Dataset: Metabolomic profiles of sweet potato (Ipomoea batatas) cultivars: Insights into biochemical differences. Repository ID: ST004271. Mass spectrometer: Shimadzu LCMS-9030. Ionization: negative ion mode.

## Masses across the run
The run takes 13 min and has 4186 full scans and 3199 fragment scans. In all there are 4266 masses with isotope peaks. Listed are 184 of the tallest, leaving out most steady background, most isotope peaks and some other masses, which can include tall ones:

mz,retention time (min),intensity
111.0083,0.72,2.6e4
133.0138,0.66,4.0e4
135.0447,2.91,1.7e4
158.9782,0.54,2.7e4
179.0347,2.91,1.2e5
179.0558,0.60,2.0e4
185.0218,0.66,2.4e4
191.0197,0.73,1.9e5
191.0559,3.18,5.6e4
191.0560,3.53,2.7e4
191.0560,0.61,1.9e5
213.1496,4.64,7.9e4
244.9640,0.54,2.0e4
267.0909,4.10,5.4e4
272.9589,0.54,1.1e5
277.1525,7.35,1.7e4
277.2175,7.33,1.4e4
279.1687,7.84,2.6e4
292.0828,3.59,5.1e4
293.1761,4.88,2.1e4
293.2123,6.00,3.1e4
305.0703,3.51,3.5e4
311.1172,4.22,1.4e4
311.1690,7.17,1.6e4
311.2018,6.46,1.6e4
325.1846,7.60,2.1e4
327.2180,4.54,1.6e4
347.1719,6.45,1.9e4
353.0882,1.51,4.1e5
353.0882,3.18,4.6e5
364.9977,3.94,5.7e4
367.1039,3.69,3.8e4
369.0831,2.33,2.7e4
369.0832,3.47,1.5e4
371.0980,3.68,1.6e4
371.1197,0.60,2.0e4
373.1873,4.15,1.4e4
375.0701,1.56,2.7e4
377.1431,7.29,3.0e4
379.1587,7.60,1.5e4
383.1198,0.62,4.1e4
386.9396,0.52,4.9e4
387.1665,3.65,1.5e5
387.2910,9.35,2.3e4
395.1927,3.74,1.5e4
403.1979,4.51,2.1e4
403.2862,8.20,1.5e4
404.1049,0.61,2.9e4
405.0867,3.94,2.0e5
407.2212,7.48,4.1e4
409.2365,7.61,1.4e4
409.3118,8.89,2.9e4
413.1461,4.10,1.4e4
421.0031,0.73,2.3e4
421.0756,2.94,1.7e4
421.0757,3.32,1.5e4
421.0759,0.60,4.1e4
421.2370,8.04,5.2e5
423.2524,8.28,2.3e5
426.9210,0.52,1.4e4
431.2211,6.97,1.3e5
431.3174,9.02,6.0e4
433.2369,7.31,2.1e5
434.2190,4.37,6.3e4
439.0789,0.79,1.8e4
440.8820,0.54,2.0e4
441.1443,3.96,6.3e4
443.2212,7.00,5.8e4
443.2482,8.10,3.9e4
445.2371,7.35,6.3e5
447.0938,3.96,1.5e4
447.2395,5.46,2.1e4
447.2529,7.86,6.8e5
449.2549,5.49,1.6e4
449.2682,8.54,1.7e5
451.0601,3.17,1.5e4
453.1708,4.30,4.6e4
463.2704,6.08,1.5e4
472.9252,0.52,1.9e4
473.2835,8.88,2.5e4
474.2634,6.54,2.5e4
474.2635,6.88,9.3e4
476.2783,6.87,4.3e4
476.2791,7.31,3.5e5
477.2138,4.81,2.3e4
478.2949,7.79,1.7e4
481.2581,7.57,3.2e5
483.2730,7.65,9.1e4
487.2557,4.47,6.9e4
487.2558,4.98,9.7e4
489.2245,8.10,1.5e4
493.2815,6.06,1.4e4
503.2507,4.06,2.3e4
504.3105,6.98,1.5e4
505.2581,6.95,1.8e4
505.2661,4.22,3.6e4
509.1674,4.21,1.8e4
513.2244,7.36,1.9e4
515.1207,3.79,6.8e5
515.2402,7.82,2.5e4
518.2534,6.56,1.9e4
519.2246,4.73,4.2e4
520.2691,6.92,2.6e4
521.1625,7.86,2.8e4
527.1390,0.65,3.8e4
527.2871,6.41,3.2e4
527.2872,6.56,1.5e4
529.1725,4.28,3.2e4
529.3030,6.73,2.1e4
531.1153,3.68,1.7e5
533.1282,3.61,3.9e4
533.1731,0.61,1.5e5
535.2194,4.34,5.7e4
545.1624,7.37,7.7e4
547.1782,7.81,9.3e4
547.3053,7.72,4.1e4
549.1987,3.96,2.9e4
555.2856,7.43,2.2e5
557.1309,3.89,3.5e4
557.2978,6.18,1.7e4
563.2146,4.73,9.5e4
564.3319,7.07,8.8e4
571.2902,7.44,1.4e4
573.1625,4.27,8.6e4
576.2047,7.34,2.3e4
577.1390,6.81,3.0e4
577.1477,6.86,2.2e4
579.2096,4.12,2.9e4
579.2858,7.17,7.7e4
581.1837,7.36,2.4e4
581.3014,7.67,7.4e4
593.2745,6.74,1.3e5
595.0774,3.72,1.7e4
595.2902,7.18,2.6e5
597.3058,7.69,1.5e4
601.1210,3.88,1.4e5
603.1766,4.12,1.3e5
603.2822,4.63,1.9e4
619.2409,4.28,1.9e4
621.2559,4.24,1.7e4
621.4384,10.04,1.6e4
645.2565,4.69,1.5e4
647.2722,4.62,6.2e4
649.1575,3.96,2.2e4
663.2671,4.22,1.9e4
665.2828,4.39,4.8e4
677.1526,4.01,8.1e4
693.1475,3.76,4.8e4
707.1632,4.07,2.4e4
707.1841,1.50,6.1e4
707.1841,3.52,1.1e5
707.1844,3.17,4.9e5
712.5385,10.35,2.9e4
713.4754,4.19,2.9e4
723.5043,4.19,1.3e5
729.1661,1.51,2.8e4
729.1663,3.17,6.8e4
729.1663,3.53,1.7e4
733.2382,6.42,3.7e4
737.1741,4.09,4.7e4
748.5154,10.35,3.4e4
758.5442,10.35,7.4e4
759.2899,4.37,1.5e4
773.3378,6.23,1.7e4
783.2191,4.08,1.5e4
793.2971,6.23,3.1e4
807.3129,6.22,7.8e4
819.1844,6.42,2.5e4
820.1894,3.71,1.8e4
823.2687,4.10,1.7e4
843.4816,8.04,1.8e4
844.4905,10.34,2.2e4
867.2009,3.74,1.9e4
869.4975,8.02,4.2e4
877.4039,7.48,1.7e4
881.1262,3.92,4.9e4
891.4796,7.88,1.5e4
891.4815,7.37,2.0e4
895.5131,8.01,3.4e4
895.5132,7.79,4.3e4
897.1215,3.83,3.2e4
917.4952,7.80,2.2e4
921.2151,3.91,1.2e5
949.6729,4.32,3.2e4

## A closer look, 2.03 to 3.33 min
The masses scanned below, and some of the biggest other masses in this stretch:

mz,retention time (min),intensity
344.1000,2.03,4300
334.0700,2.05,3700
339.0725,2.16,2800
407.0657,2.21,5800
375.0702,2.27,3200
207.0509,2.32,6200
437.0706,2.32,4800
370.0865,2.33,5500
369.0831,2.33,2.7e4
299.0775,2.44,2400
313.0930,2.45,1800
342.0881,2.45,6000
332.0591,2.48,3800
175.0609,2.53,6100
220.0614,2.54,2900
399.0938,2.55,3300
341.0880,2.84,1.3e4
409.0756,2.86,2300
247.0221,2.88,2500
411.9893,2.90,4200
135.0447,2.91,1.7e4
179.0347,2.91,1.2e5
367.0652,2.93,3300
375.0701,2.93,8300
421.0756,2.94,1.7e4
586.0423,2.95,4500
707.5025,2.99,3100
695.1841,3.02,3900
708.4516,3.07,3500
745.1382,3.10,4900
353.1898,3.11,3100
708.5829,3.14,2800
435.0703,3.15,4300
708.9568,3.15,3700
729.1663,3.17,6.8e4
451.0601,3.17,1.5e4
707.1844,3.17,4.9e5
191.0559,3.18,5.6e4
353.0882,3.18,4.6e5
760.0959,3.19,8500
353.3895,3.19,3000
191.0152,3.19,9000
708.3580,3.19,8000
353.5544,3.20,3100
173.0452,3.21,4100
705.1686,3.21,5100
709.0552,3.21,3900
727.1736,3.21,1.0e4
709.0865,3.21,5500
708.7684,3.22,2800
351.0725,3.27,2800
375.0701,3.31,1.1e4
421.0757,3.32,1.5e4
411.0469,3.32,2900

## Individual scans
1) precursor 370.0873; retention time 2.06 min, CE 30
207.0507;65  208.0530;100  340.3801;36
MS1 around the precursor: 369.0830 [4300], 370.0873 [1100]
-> Composition C18H16N3O4S-; not identified further. Some main peaks are unassigned, so the spectrum may be mixed.

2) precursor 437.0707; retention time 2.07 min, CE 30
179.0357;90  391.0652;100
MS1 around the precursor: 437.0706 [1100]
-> Tentative composition C17H18NaO12-. Another ion of the same compound would help confirm this.

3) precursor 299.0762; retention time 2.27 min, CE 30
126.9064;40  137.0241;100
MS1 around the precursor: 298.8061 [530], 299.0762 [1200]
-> C13H15O8-; most likely C13H16O8 as [M-H]-. No structure assigned. A better scan would help confirm this.
Structure candidates for C13H16O8 [M-H]-, most likely first:
  0.10 glucosyl salicylate, O=C(OC1OC(CO)C(O)C(O)C1O)c1ccccc1O
  0.03 O=C(O)c1cccc(OC2OC(CO)C(O)C(O)C2O)c1
  0.03 1-(4-Hydroxybenzoyl)glucose, O=C(OC1OC(CO)C(O)C(O)C1O)c1ccc(O)cc1
  0.84 something else

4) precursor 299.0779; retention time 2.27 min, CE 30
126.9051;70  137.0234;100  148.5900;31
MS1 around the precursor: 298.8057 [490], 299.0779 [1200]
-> Tentative composition C13H15O8-. A better scan would help confirm this. Some main peaks are unassigned, so the spectrum may be mixed.

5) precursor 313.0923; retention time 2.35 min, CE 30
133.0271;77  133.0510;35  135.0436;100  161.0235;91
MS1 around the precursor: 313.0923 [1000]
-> Composition C14H17O8-; not identified further. A better scan would help confirm this. Some main peaks are unassigned, so the spectrum may be mixed.

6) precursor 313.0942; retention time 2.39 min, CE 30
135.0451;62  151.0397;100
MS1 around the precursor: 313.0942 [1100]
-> C14H17O8-; most likely C14H18O8 as [M-H]-. No structure assigned.

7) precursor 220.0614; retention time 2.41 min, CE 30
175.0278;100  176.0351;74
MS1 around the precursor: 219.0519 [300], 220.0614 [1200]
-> C11H10NO4-; most likely C11H11NO4 as [M-H]-. No structure assigned.

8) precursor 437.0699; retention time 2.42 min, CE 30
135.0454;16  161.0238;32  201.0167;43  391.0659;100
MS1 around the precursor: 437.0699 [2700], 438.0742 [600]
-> Composition C17H18NaO12-; not identified further. Another ion of the same compound would help confirm this.

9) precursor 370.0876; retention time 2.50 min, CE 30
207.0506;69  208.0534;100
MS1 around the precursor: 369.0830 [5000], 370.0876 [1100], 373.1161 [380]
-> C16H17O10-; most likely C16H18O10 as [M-H]-. No structure assigned. What was isolated is the M+1 isotope of that ion.

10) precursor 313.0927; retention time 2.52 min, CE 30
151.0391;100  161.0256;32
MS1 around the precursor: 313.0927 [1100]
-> C14H17O8-; most likely C14H18O8 as [M-H]-. No structure assigned. A better scan would help confirm this.

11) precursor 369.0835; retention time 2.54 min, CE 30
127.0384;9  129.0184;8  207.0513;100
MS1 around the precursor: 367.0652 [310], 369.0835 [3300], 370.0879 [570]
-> C16H17O10-; most likely C16H18O10 as [M-H]-. No structure assigned.
Structure candidates for C16H18O10 [M-H]-, most likely first:
  0.13 O=C(C=Cc1ccc(O)c(O)c1)OC1CC(O)(C(=O)O)C(O)C(O)C1O
  0.06 O=C(C=Cc1ccc(O)c(O)c1)OC1C(O)C(O)CC(O)(C(=O)O)C1O (in silico)
  0.81 something else

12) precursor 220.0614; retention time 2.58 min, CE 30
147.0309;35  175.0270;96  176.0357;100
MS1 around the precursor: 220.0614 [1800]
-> C11H10NO4-; most likely C11H11NO4 as [M-H]-. No structure assigned.

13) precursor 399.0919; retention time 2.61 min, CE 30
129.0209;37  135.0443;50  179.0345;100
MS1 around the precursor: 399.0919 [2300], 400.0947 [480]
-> Tentative composition C17H19O11-.

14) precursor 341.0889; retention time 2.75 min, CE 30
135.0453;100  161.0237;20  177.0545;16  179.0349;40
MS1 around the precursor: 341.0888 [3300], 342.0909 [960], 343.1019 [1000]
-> Likely Caffeic acid hexoside, O=C(C=Cc1ccc(O)c(O)c1)OC1OC(CO)C(O)C(O)C1O or a close isomer (C15H18O9, [M-H]-).
Structure candidates for C15H18O9 [M-H]-, most likely first:
  0.13 Caffeic acid hexoside, O=C(C=Cc1ccc(O)c(O)c1)OC1OC(CO)C(O)C(O)C1O
  0.05 O=C(C=Cc1ccc(O)c(O)c1)OC1C(O)C(O)C(O)C(O)C1O
  0.05 O=CC(OC(=O)C=Cc1ccc(O)c(O)c1)C(O)C(O)C(O)CO
  0.04 Glucocaffeic acid, O=C(O)C=Cc1ccc(OC2OC(CO)C(O)C(O)C2O)c(O)c1
  0.03 Caffeic acid 3-glucoside, O=C(O)C=Cc1ccc(O)c(OC2OC(CO)C(O)C(O)C2O)c1
  0.70 something else

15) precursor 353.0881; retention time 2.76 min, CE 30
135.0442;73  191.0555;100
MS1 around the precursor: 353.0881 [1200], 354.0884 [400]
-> Likely Chlorogenic Acid, O=C(C=Cc1ccc(O)c(O)c1)OC1CC(O)(C(=O)O)CC(O)C1O (C16H18O9, [M-H]-). Class: Cinnamic acids and derivatives.
Structure candidates for C16H18O9 [M-H]-, most likely first:
  0.84 Chlorogenic Acid, O=C(C=Cc1ccc(O)c(O)c1)OC1CC(O)(C(=O)O)CC(O)C1O
  0.04 Cryptochlorogenic acid, O=C(C=Cc1ccc(O)c(O)c1)OC1C(O)CC(O)(C(=O)O)CC1O
  0.12 something else

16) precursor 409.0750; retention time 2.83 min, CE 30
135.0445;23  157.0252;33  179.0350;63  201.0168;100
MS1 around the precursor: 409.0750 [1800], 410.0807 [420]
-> Elutes with scan 14, and the two masses fit one molecule, C15H18O9, as [M-H]- there and [M-H+HCOONa]- here. That would make the ion C16H18NaO11-.

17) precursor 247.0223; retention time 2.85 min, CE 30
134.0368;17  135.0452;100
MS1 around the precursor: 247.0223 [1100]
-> C10H8NaO6-; most likely C9H8O4 as [M-H+HCOONa]-. No structure assigned. Another ion of the same compound would help confirm this.

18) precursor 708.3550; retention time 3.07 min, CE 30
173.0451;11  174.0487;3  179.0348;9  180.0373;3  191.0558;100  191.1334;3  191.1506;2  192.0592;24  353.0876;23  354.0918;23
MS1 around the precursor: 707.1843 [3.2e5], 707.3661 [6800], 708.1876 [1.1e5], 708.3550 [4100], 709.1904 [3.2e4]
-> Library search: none. Formula: undetermined. The spectrum may be mixed.

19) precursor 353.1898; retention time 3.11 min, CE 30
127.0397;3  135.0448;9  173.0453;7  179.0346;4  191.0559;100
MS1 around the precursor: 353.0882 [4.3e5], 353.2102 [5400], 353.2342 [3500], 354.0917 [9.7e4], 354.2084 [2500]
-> Likely multiply charged ion. Another ion of the same compound would help confirm this. The spectrum may be mixed.

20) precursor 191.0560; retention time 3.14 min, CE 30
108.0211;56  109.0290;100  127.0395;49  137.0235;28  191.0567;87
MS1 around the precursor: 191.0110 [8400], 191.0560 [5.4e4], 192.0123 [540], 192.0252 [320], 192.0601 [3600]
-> This mass peaks at the same time as that of scan 15, which has this ion among its fragments, so it may be a piece formed before the scan. Without that clue: Composition C7H11O6-; not identified further.

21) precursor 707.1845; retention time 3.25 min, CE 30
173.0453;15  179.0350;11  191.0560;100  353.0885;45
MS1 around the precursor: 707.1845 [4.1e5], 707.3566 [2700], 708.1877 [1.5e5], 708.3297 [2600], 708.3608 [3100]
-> This mass peaks at the same time as that of scan 15, and together they fit one molecule, C16H18O9, as [M-H]- there and [2M-H]- here. So this ion is probably C32H35O18-.

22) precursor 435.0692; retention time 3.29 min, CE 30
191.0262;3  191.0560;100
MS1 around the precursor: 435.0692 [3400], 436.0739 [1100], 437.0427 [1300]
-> Tentative composition C17H20ClO11-. Another ion of the same compound would help confirm this.

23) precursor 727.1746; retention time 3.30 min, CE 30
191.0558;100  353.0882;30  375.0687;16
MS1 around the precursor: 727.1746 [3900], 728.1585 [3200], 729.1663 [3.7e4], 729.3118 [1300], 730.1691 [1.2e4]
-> Tentative composition C31H35O20-. Another ion of the same compound would help confirm this.

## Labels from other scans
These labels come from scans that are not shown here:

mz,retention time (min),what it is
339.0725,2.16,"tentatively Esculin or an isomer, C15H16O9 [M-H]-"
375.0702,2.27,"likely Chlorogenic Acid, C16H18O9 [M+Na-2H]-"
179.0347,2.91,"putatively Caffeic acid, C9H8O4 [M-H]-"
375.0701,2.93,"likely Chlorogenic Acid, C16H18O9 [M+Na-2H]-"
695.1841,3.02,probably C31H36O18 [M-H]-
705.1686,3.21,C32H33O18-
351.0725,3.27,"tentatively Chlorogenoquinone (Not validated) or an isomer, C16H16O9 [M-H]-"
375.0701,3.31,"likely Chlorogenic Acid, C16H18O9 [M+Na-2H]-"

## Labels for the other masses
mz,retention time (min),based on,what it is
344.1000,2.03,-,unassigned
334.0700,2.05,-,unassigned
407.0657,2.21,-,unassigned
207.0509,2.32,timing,probably an in-source fragment of the molecule that gives 369.0831 (C16H18O10)
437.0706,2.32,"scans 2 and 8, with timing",probably [M-H+HCOONa]- of the molecule that gives 369.0831 (C16H18O10)
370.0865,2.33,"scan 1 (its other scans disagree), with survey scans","probably an isotope peak of 369.0831, and not the ion that its scan alone suggests"
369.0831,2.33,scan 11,probably C16H18O10 [M-H]-
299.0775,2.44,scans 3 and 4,probably C13H16O8 [M-H]-
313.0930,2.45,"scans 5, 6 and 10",probably C14H18O8 [M-H]-
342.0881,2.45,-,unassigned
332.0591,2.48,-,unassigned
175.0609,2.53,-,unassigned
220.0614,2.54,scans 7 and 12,probably C11H11NO4 [M-H]-
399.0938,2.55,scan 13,tentatively C17H19O11-
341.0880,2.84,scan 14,"likely Caffeic acid hexoside or an isomer, C15H18O9 [M-H]-"
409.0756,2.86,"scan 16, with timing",probably [M-H+HCOONa]- of the molecule that gives 341.0880 (likely Caffeic acid hexoside or an isomer)
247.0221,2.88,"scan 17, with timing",probably [M-H+HCOONa]- of the molecule that gives 179.0347 (putatively Caffeic acid)
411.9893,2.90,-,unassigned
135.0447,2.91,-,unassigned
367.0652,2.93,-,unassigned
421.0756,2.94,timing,probably [M-H+HCOONa]- of the molecule that gives 375.0701 (likely Chlorogenic Acid)
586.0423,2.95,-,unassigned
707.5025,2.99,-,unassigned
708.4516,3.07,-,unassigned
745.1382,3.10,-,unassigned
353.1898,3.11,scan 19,probably a multiply charged ion
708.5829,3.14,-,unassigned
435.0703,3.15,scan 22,tentatively C17H20ClO11-
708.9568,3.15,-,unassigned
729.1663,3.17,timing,probably [2M+Na-2H]- of the molecule that gives 353.0882 (likely Chlorogenic Acid)
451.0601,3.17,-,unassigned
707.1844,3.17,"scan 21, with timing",probably [2M-H]- of the molecule that gives 353.0882 (likely Chlorogenic Acid)
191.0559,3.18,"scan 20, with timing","C7H11O6-, probably an in-source fragment of the molecule that gives 353.0882 (likely Chlorogenic Acid)"
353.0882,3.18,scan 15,"likely Chlorogenic Acid, C16H18O9 [M-H]-"
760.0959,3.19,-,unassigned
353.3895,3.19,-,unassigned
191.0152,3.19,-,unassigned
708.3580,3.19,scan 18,unassigned
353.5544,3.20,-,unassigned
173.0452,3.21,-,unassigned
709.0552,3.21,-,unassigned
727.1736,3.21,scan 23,tentatively C31H35O20-
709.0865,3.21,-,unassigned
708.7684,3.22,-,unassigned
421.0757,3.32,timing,probably [M-H+HCOONa]- of the molecule that gives 375.0701 (likely Chlorogenic Acid)
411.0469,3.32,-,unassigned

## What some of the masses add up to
- At 2.33 min, 3 masses probably come from one molecule, C16H18O10: 369.0831 [M-H]-, 437.0706 [M-H+HCOONa]- and 207.0509 fragment.
- At 2.84 min, 2 masses probably come from one molecule, likely Caffeic acid hexoside or an isomer (C15H18O9): 341.0880 [M-H]- and 409.0756 [M-H+HCOONa]-.
- At 2.91 min, 2 masses probably come from one molecule, putatively Caffeic acid (C9H8O4): 179.0347 [M-H]- and 247.0221 [M-H+HCOONa]-.
- At 2.93 min, 2 masses probably come from one molecule, likely Chlorogenic Acid (C16H18O9): 375.0701 [M+Na-2H]- and 421.0756 [M-H+HCOONa]-.
- At 3.18 min, 4 masses probably come from one molecule, likely Chlorogenic Acid (C16H18O9): 353.0882 [M-H]-, 707.1844 [2M-H]-, 729.1663 [2M+Na-2H]- and 191.0559 fragment.
- At 3.31 min, 2 masses probably come from one molecule, likely Chlorogenic Acid (C16H18O9): 375.0701 [M+Na-2H]- and 421.0757 [M-H+HCOONa]-.